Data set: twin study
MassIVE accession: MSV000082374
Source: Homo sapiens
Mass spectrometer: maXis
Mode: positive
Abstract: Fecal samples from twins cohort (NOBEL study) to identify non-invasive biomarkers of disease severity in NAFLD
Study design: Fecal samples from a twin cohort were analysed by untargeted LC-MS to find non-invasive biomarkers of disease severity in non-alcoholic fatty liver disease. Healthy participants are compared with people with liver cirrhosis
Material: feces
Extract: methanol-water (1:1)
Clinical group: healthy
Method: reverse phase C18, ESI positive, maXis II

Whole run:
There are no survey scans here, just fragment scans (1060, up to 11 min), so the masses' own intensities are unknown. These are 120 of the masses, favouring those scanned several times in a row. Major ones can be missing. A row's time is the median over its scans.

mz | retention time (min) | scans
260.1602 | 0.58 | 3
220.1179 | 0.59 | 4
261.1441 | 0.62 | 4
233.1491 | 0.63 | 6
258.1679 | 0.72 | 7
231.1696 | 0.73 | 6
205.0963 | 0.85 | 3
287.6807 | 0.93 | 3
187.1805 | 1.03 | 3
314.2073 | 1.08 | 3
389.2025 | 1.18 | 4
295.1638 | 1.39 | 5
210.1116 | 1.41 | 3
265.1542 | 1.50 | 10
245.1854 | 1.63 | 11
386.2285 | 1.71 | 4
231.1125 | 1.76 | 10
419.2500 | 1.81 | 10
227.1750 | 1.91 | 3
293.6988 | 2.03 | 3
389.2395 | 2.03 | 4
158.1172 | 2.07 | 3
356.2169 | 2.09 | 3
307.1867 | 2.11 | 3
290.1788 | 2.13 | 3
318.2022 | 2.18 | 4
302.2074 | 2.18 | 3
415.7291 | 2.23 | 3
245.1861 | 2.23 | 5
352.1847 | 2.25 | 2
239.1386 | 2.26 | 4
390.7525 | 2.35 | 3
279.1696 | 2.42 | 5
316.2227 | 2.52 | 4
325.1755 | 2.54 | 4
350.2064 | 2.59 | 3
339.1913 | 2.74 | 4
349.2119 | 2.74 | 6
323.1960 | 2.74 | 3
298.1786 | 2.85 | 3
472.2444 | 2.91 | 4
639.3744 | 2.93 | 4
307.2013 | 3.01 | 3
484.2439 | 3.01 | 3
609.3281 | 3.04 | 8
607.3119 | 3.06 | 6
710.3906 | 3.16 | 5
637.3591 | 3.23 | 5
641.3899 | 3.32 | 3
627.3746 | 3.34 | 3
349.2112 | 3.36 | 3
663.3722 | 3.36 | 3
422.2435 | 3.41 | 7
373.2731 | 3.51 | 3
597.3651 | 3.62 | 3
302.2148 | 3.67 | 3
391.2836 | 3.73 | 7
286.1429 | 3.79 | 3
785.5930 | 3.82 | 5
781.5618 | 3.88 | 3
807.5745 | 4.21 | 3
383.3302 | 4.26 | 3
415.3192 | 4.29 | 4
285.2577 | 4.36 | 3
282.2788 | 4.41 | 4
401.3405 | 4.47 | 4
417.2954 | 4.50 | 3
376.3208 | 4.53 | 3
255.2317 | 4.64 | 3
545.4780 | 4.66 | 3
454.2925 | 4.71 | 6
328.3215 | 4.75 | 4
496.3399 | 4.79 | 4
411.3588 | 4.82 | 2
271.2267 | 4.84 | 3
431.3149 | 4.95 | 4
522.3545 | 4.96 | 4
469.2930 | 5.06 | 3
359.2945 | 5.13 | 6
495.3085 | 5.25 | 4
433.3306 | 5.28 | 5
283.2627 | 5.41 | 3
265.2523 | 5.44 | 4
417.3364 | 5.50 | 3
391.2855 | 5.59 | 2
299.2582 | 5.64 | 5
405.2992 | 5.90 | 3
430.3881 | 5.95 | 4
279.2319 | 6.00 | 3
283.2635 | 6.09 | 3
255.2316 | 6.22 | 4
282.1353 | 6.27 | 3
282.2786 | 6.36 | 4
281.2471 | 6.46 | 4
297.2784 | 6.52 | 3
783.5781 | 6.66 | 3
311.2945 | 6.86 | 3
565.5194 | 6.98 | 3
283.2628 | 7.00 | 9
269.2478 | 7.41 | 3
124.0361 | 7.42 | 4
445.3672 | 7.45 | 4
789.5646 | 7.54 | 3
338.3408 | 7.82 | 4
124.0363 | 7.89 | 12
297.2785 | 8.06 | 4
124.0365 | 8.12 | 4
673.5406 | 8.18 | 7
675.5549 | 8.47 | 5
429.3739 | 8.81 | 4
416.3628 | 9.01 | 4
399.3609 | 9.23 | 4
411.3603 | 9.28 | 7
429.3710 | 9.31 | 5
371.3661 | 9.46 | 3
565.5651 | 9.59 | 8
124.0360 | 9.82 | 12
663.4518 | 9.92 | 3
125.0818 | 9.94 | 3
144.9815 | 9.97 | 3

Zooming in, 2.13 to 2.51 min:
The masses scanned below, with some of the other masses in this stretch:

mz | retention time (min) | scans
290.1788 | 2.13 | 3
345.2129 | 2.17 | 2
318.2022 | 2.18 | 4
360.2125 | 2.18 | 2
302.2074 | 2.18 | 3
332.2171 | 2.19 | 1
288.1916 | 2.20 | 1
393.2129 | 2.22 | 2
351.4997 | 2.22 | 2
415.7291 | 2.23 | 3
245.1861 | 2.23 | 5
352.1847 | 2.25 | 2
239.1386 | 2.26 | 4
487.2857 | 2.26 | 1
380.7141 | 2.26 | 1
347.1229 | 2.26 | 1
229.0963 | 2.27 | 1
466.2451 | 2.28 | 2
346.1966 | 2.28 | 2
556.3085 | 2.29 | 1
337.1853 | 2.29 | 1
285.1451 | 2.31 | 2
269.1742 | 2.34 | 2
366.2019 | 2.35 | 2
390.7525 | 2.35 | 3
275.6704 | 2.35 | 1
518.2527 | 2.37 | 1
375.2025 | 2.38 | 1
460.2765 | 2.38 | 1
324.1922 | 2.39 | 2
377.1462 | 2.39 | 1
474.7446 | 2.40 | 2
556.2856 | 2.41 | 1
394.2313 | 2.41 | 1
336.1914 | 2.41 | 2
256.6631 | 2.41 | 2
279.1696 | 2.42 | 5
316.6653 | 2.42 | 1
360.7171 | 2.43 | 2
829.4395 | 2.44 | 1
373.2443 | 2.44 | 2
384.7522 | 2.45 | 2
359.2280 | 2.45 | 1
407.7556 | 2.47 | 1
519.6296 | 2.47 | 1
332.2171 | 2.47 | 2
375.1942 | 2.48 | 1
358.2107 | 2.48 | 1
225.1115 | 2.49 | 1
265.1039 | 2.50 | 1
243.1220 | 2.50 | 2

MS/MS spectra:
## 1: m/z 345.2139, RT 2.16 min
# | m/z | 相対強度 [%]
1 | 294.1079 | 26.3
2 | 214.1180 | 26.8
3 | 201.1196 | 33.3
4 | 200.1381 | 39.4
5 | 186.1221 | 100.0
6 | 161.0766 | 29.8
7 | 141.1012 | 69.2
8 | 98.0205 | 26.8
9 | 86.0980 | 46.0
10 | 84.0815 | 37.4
Best ion formula, uncertain: C15H29N4O5+. A better scan would help confirm this.

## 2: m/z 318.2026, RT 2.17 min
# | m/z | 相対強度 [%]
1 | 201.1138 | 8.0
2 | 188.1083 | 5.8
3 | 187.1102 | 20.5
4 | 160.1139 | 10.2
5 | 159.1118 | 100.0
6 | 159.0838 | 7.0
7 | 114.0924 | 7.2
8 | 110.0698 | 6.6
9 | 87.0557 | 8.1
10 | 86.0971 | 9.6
Ion C14H28N3O5+, likely [M+H]+ of C14H27N3O5; structure open. A better scan would help confirm this.
Chance of each structure for C14H27N3O5 [M+H]+:
Ser-Val-Ile, CCC(C)C(NC(=O)C(NC(=O)C(N)CO)C(C)C)C(=O)O 0.16
Ser-Ile-Val, CCC(C)C(NC(=O)C(N)CO)C(=O)NC(C(=O)O)C(C)C 0.09
Ser-Leu-Val, CC(C)CC(NC(=O)C(N)CO)C(=O)NC(C(=O)O)C(C)C 0.08
Ser-Val-Leu, CC(C)CC(NC(=O)C(NC(=O)C(N)CO)C(C)C)C(=O)O 0.06
Leu-Ser-Val, CC(C)CC(N)C(=O)NC(CO)C(=O)NC(C(=O)O)C(C)C 0.06
something else 0.55

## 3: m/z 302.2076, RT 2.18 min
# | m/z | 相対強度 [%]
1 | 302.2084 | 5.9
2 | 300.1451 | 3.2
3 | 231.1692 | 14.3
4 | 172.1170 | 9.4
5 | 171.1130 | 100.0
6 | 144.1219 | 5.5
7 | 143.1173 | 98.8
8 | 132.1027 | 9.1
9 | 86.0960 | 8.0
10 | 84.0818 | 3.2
Fragments: 231.1692 C11H23N2O3+, 171.1130 C8H15N2O2+, 143.1173 C7H15N2O+, 86.0960 C5H12N+. Ion C14H28N3O4+, likely [M+H]+ of C14H27N3O4; structure open.
Chance of each structure for C14H27N3O4 [M+H]+:
Gly-Leu-Ile, CCC(C)C(NC(=O)C(CC(C)C)NC(=O)CN)C(=O)O 0.07
Gly-Leu-Leu, CC(C)CC(NC(=O)C(CC(C)C)NC(=O)CN)C(=O)O 0.05
CC(C)CC(N)C(=O)NCC(=O)NC(CC(C)C)C(=O)O 0.04
Gly-Ile-Leu, CCC(C)C(NC(=O)CN)C(=O)NC(CC(C)C)C(=O)O 0.04
Gly-Ile-Ile, CCC(C)C(NC(=O)C(NC(=O)CN)C(C)CC)C(=O)O 0.04
something else 0.76

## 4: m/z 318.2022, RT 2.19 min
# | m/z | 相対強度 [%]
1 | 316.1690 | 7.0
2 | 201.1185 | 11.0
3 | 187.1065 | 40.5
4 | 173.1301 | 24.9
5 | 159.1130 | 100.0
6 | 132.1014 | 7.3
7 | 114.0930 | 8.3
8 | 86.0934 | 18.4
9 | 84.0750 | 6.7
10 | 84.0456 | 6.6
Ion C14H28N3O5+, likely [M+H]+ of C14H27N3O5; structure open. A better scan would help confirm this.
Chance of each structure for C14H27N3O5 [M+H]+:
Ser-Ile-Val, CCC(C)C(NC(=O)C(N)CO)C(=O)NC(C(=O)O)C(C)C 0.21
Ser-Leu-Val, CC(C)CC(NC(=O)C(N)CO)C(=O)NC(C(=O)O)C(C)C 0.15
Leu-Ser-Val, CC(C)CC(N)C(=O)NC(CO)C(=O)NC(C(=O)O)C(C)C 0.03
something else 0.61

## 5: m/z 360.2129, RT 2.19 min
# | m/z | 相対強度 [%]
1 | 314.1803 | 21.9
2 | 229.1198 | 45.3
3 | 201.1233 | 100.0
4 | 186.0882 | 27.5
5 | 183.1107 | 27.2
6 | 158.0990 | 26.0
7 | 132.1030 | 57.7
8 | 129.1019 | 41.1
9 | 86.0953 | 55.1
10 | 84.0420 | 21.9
Best ion formula, uncertain: C16H30N3O6+.

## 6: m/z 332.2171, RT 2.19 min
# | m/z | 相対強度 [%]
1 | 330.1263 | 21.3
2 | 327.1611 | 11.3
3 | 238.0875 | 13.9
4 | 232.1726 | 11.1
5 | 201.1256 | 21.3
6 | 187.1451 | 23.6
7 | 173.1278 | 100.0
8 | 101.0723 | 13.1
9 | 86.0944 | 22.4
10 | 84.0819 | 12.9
Assigned ions: 201.1256 C14H17O+, 173.1278 C8H17N2O2+. Best ion formula, uncertain: C15H30N3O5+.

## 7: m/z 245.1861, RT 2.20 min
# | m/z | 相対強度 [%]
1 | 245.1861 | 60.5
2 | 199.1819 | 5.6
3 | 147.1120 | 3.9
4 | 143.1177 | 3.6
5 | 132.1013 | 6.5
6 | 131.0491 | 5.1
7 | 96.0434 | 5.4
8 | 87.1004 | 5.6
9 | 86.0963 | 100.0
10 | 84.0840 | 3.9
Fragments: 132.1013 C6H14NO2+, 86.0963 C5H12N+. Tentatively Leucylleucine, CC(C)CC(N)C(=O)NC(CC(C)C)C(=O)O or a related isomer (C12H24N2O3, [M+H]+). Class: Carboxylic acids and derivatives.

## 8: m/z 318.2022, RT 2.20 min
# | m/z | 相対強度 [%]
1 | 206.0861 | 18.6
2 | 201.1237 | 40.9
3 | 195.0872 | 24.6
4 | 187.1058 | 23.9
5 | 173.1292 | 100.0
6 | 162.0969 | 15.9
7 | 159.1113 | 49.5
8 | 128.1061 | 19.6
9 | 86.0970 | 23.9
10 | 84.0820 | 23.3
Best ion formula, uncertain: C14H28N3O5+. A better scan would help confirm this.

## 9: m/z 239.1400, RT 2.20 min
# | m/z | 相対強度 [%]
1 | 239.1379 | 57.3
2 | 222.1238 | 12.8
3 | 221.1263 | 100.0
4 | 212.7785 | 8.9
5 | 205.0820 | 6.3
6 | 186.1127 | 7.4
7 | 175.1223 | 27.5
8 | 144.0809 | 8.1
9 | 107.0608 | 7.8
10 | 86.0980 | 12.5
Ion C12H19N2O3+, likely [M+H]+ of C12H18N2O3; structure open. A better scan would help confirm this.

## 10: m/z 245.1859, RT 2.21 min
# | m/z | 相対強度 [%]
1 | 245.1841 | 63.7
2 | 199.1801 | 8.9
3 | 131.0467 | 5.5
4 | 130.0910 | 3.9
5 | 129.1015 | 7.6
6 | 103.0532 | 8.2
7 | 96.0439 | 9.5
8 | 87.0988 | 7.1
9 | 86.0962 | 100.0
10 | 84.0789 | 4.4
Ion C12H25N2O3+, likely [M+H]+ of C12H24N2O3; structure open. Class: Carboxylic acids and derivatives. A better scan would help confirm this.
Chance of each structure for C12H24N2O3 [M+H]+:
Leucylleucine, CC(C)CC(N)C(=O)NC(CC(C)C)C(=O)O 0.24
H-Leu-Ile-OH, CCC(C)C(NC(=O)C(N)CC(C)C)C(=O)O 0.11
H-Ile-Leu-OH, CCC(C)C(N)C(=O)NC(CC(C)C)C(=O)O 0.04
something else 0.61

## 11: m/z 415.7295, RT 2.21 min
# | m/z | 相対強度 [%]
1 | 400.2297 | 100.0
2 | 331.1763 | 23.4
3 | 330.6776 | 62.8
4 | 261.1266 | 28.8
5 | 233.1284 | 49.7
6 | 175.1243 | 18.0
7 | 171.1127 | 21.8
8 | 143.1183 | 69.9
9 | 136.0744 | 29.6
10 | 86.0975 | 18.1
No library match. No confident formula.

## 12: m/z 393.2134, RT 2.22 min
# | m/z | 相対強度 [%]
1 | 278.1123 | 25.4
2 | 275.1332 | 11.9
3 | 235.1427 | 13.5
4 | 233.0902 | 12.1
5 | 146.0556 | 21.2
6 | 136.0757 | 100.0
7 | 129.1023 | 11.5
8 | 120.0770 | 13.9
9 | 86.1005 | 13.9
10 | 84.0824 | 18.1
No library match. No confident formula. Fragments with one fitting formula: 136.0757 C8H10NO+, 129.1023 C6H13N2O+.

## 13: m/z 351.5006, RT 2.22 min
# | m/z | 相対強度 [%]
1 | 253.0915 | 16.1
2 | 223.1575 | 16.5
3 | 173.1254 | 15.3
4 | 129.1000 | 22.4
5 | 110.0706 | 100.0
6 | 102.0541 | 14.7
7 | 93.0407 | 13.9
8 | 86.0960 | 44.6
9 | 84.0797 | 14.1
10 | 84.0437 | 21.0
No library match. No confident formula. Fragments with one fitting formula: 102.0541 C4H8NO2+, 86.0960 C5H12N+, 84.0797 C5H10N+, 84.0437 C4H6NO+.

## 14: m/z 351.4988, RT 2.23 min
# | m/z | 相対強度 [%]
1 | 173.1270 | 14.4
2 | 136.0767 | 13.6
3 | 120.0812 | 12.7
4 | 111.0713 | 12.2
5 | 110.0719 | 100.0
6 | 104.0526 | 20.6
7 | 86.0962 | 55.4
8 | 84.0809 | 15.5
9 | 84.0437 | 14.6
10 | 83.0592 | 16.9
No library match. No confident formula. Fragments with one fitting formula: 120.0812 C8H10N+, 86.0962 C5H12N+, 84.0809 C5H10N+, 84.0437 C4H6NO+, 83.0592 C4H7N2+.

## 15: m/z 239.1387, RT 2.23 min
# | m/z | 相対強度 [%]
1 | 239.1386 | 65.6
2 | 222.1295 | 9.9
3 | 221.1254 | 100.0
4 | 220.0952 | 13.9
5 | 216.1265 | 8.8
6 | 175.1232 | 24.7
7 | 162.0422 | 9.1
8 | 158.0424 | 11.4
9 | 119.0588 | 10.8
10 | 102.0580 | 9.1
Ion formula C12H19N2O3+; adduct and structure open. A better scan would help confirm this.

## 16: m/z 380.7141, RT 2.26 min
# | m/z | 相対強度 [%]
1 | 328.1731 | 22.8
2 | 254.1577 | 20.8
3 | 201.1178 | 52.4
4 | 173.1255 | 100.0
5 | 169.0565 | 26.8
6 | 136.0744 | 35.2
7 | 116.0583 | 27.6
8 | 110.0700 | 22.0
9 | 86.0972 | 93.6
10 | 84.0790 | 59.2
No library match. No confident formula. Fragments with one fitting formula: 110.0700 C5H8N3+.

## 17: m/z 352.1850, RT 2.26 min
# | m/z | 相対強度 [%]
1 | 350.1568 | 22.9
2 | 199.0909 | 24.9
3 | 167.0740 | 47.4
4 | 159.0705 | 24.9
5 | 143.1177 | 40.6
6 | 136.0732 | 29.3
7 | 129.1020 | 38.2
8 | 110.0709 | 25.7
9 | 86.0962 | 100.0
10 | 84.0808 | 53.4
Ion formula C17H26N3O5+; adduct and structure open. A better scan would help confirm this.

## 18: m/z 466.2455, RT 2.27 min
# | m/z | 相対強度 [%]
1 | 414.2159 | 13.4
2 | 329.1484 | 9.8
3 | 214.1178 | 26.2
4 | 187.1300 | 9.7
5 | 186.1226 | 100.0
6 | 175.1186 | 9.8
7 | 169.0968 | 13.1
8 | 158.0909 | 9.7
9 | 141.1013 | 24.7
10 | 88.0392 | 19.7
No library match. No confident formula. Fragments with one fitting formula: 158.0909 C6H12N3O2+, 88.0392 C3H6NO2+.

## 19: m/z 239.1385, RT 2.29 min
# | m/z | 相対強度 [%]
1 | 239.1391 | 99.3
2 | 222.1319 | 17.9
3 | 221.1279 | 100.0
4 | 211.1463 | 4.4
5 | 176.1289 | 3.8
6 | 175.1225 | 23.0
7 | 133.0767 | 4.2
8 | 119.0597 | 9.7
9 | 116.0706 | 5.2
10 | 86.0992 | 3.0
Assigned ions: 221.1279 C12H17N2O2+, 175.1225 C11H15N2+, 119.0597 C7H7N2+, 116.0706 C5H10NO2+. Ion C12H19N2O3+, likely [M+H]+ of C12H18N2O3; structure open.

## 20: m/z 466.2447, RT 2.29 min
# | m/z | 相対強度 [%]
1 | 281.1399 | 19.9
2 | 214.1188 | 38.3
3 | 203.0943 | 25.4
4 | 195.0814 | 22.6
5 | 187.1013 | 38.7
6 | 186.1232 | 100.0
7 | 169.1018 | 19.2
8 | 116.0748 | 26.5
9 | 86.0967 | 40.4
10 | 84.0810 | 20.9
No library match. No confident formula. Fragments with one fitting formula: 86.0967 C5H12N+, 84.0810 C5H10N+.

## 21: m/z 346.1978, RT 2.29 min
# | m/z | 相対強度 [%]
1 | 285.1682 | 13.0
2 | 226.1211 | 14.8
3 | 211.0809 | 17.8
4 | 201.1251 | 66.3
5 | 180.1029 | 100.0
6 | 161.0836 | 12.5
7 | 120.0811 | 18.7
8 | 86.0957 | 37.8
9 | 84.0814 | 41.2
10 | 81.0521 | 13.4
Ion formula C15H28N3O6+; adduct and structure open. A better scan would help confirm this.

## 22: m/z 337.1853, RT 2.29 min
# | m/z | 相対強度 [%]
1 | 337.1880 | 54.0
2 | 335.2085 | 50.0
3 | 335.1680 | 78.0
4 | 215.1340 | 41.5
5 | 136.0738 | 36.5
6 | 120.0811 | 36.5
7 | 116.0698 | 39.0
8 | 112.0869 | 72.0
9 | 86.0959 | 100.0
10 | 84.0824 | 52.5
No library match. No confident formula. Fragments with one fitting formula: 120.0811 C8H10N+, 116.0698 C5H10NO2+, 86.0959 C5H12N+.

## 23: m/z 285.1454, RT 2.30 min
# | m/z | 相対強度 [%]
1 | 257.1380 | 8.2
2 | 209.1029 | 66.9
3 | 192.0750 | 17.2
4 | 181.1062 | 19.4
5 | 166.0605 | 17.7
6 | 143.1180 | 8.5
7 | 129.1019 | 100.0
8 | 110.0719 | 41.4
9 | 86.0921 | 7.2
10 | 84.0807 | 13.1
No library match. No confident formula. Fragments with one fitting formula: 143.1180 C7H15N2O+, 129.1019 C6H13N2O+, 84.0807 C5H10N+.

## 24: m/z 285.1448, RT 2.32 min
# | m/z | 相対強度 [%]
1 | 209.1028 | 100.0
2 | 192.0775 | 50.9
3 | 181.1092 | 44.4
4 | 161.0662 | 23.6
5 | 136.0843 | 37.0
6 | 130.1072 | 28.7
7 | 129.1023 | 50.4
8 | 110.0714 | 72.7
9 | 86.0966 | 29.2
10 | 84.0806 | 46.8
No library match. No confident formula. Fragments with one fitting formula: 129.1023 C6H13N2O+, 86.0966 C5H12N+, 84.0806 C5H10N+.

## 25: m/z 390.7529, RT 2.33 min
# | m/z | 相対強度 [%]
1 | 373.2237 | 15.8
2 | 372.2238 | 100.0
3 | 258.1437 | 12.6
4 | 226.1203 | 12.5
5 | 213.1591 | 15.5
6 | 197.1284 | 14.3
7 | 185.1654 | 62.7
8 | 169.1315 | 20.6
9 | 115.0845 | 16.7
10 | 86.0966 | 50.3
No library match. No confident formula. Fragments with one fitting formula: 86.0966 C5H12N+.

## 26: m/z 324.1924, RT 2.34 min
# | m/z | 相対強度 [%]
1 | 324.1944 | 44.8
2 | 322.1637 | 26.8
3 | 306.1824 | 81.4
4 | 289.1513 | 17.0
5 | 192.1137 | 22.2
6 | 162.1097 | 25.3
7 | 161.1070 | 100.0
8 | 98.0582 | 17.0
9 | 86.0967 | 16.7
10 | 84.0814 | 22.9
Best ion formula, uncertain: C16H26N3O4+. A better scan would help confirm this.

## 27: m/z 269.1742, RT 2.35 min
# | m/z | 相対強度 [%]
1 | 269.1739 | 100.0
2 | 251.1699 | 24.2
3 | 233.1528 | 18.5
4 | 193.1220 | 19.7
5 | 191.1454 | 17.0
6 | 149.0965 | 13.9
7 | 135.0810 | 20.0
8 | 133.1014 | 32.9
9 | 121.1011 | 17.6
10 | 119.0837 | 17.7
Assigned ions: 233.1528 C15H21O2+, 193.1220 C12H17O2+, 133.1014 C10H13+, 121.1011 C9H13+. Ion formula C15H25O4+; adduct and structure open.

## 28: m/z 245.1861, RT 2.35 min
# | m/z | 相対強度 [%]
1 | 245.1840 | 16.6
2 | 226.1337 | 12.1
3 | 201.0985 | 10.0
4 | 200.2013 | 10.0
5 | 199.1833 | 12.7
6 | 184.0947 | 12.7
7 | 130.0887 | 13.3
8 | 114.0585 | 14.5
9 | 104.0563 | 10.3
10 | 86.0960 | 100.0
Best ion formula, uncertain: C12H25N2O3+. Class: Carboxylic acids and derivatives.
Chance of each structure for C12H24N2O3 [M+H]+:
Leucylleucine, CC(C)CC(N)C(=O)NC(CC(C)C)C(=O)O 0.12
H-Leu-Ile-OH, CCC(C)C(NC(=O)C(N)CC(C)C)C(=O)O 0.07
something else 0.81

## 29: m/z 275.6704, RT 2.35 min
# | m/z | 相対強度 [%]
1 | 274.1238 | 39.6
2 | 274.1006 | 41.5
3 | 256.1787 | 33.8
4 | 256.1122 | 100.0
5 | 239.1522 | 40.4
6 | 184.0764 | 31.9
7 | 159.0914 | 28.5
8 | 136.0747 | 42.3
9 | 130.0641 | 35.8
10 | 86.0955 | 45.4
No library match. No confident formula.

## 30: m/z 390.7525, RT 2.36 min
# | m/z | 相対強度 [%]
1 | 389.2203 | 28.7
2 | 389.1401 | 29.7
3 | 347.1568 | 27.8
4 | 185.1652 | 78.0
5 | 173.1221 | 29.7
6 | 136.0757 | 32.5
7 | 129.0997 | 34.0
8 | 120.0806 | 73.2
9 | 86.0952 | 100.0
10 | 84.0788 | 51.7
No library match. No confident formula. Fragments with one fitting formula: 136.0757 C8H10NO+, 120.0806 C8H10N+, 86.0952 C5H12N+.

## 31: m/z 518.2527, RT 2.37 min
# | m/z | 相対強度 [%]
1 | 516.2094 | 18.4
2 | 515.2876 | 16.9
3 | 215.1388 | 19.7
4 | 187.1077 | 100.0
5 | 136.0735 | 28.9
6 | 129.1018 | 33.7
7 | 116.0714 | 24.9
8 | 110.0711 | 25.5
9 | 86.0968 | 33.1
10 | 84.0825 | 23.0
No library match. No confident formula. Fragments with one fitting formula: 86.0968 C5H12N+.

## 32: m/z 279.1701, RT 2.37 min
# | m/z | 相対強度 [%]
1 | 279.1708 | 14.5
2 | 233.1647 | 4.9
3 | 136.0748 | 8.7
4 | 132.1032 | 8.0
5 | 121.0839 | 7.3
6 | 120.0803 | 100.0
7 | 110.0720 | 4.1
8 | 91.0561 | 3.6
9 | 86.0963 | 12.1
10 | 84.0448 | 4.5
Fragments: 233.1647 C14H21N2O+, 136.0748 C8H10NO+, 120.0803 C8H10N+, 86.0963 C5H12N+. Tentatively H-Phe-Leu-OH, CC(C)CC(NC(=O)C(N)Cc1ccccc1)C(=O)O or a related isomer (C15H22N2O3, [M+H]+). Class: Carboxylic acids and derivatives.

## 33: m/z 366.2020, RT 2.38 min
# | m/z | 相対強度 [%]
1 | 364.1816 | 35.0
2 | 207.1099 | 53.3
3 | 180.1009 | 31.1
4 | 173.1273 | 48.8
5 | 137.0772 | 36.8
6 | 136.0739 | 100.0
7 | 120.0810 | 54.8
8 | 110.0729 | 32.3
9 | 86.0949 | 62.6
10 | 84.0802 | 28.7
Best ion formula, uncertain: C18H28N3O5+.
Chance of each structure for C18H27N3O5 [M+H]+:
Ala-Tyr-Ile, CCC(C)C(NC(=O)C(Cc1ccc(O)cc1)NC(=O)C(C)N)C(=O)O 0.14
Tyr-Ala-Ile, CCC(C)C(NC(=O)C(C)NC(=O)C(N)Cc1ccc(O)cc1)C(=O)O 0.08
Leu-Ser-Phe, CC(C)CC(N)C(=O)NC(CO)C(=O)NC(Cc1ccccc1)C(=O)O 0.04
something else 0.74

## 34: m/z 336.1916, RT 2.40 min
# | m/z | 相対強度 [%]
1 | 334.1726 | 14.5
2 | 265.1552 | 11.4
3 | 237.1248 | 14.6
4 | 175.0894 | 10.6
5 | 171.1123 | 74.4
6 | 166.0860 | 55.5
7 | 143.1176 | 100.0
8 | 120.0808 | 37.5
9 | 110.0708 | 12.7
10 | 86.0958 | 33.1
Assigned ions: 171.1123 C8H15N2O2+, 166.0860 C9H12NO2+, 143.1176 C7H15N2O+, 120.0808 C8H10N+. Ion C17H26N3O4+, likely [M+H]+ of C17H25N3O4; structure open.
Chance of each structure for C17H25N3O4 [M+H]+:
Gly-Leu-Phe, CC(C)CC(NC(=O)CN)C(=O)NC(Cc1ccccc1)C(=O)O 0.19
Leu-Gly-Phe, CC(C)CC(N)C(=O)NCC(=O)NC(Cc1ccccc1)C(=O)O 0.05
Val-Ala-Phe, CC(NC(=O)C(N)C(C)C)C(=O)NC(Cc1ccccc1)C(=O)O 0.04
something else 0.72

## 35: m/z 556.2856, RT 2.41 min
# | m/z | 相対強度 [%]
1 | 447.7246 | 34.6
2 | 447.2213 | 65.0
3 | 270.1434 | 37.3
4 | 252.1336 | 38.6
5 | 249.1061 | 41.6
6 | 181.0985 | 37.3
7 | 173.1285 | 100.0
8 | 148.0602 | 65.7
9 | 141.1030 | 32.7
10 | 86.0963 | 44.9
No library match. No confident formula. Fragments with one fitting formula: 86.0963 C5H12N+.

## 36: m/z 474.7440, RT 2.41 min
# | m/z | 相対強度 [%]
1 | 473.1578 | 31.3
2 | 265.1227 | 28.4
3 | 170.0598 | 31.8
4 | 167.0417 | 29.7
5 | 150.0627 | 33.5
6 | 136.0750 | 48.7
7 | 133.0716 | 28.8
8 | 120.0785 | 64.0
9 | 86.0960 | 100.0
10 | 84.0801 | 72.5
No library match. No confident formula. Fragments with one fitting formula: 86.0960 C5H12N+, 84.0801 C5H10N+.

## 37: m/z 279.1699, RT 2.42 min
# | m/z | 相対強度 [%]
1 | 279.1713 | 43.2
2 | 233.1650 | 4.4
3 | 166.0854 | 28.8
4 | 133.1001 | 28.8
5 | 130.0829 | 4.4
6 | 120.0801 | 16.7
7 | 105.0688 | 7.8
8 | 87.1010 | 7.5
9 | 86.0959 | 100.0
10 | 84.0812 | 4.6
Peaks explained: 133.1001 C10H13+, 86.0959 C5H12N+. Ion formula C15H23N2O3+; adduct and structure open. Class: Carboxylic acids and derivatives.

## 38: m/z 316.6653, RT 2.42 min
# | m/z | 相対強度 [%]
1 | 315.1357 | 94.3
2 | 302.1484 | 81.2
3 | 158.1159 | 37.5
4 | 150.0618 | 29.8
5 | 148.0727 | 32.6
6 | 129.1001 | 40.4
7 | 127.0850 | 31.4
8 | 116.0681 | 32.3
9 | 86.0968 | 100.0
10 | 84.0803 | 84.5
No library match. No confident formula. Fragments with one fitting formula: 86.0968 C5H12N+, 84.0803 C5H10N+.

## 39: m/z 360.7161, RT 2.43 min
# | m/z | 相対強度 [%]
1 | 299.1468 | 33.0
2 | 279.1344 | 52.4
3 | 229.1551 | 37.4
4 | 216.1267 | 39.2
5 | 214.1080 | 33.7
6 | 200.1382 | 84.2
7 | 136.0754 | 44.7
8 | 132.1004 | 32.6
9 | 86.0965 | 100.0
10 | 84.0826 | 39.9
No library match. No confident formula. Fragments with one fitting formula: 136.0754 C8H10NO+, 86.0965 C5H12N+.

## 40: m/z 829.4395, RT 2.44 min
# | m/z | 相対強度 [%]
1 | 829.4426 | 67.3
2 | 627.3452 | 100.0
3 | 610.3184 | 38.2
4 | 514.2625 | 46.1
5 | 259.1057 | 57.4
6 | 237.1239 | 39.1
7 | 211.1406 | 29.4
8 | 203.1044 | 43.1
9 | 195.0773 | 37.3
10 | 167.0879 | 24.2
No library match. No confident formula.

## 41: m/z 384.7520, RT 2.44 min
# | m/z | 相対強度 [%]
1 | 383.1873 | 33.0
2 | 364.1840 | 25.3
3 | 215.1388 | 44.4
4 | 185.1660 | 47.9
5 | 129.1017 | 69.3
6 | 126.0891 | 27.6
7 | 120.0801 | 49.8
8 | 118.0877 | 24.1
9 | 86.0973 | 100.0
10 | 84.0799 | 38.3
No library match. No confident formula. Fragments with one fitting formula: 120.0801 C8H10N+, 84.0799 C5H10N+.

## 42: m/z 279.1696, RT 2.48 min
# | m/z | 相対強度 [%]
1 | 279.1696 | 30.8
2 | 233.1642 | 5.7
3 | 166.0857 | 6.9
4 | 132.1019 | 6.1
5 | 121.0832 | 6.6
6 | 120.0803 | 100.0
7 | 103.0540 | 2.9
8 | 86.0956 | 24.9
Fragments: 120.0803 C8H10N+, 86.0956 C5H12N+. Ion formula C15H23N2O3+; adduct and structure open. Class: Carboxylic acids and derivatives.

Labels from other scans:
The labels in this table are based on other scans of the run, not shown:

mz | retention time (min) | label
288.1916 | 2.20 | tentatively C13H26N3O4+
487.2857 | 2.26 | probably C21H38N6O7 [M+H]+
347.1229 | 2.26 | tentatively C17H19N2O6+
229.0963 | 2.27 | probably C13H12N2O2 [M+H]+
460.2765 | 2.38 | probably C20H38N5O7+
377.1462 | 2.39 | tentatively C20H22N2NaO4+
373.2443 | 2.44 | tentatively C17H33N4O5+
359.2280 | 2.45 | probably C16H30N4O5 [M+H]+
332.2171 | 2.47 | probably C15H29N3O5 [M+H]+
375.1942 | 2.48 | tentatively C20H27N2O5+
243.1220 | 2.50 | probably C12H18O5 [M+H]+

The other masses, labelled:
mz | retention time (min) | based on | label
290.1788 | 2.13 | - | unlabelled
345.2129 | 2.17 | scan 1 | tentatively C15H29N4O5+
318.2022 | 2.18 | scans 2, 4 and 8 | probably C14H27N3O5 [M+H]+
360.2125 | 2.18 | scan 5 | tentatively C16H30N3O6+
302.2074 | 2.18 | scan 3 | probably C14H27N3O4 [M+H]+
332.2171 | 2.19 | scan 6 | tentatively C15H30N3O5+
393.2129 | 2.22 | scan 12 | unlabelled
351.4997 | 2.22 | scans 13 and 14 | unlabelled
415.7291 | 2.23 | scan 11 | unlabelled
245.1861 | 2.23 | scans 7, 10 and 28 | tentatively Leucylleucine or an isomer, C12H24N2O3 [M+H]+
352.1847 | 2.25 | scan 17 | probably C17H26N3O5+
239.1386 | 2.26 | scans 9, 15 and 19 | probably C12H18N2O3 [M+H]+
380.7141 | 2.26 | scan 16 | unlabelled
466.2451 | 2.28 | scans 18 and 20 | unlabelled
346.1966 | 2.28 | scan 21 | probably C15H28N3O6+
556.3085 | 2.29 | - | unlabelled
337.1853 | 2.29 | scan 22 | unlabelled
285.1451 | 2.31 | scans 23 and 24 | unlabelled
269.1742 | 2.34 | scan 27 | probably C15H25O4+
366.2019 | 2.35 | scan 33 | tentatively C18H28N3O5+
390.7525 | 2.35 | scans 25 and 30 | unlabelled
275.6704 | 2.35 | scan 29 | unlabelled
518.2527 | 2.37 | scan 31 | unlabelled
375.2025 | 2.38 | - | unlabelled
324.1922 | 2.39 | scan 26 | tentatively C16H26N3O4+
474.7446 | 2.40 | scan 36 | unlabelled
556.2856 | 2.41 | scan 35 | unlabelled
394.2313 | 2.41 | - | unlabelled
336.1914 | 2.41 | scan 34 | probably C17H25N3O4 [M+H]+
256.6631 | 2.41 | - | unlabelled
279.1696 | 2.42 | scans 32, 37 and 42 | tentatively H-Phe-Leu-OH or an isomer, C15H22N2O3 [M+H]+
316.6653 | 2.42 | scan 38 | unlabelled
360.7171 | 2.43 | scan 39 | unlabelled
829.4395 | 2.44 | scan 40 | unlabelled
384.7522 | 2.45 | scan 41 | unlabelled
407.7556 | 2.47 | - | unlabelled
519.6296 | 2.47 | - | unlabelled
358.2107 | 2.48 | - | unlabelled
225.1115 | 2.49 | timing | probably [M+H-H2O]+ of the molecule that gives 243.1220 (C12H18O5)
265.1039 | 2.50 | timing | probably [M+Na]+ of the molecule that gives 243.1220 (C12H18O5)

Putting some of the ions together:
- At 2.50 min, 3 masses probably come from one molecule, C12H18O5: 243.1220 [M+H]+, 265.1039 [M+Na]+ and 225.1115 [M+H-H2O]+.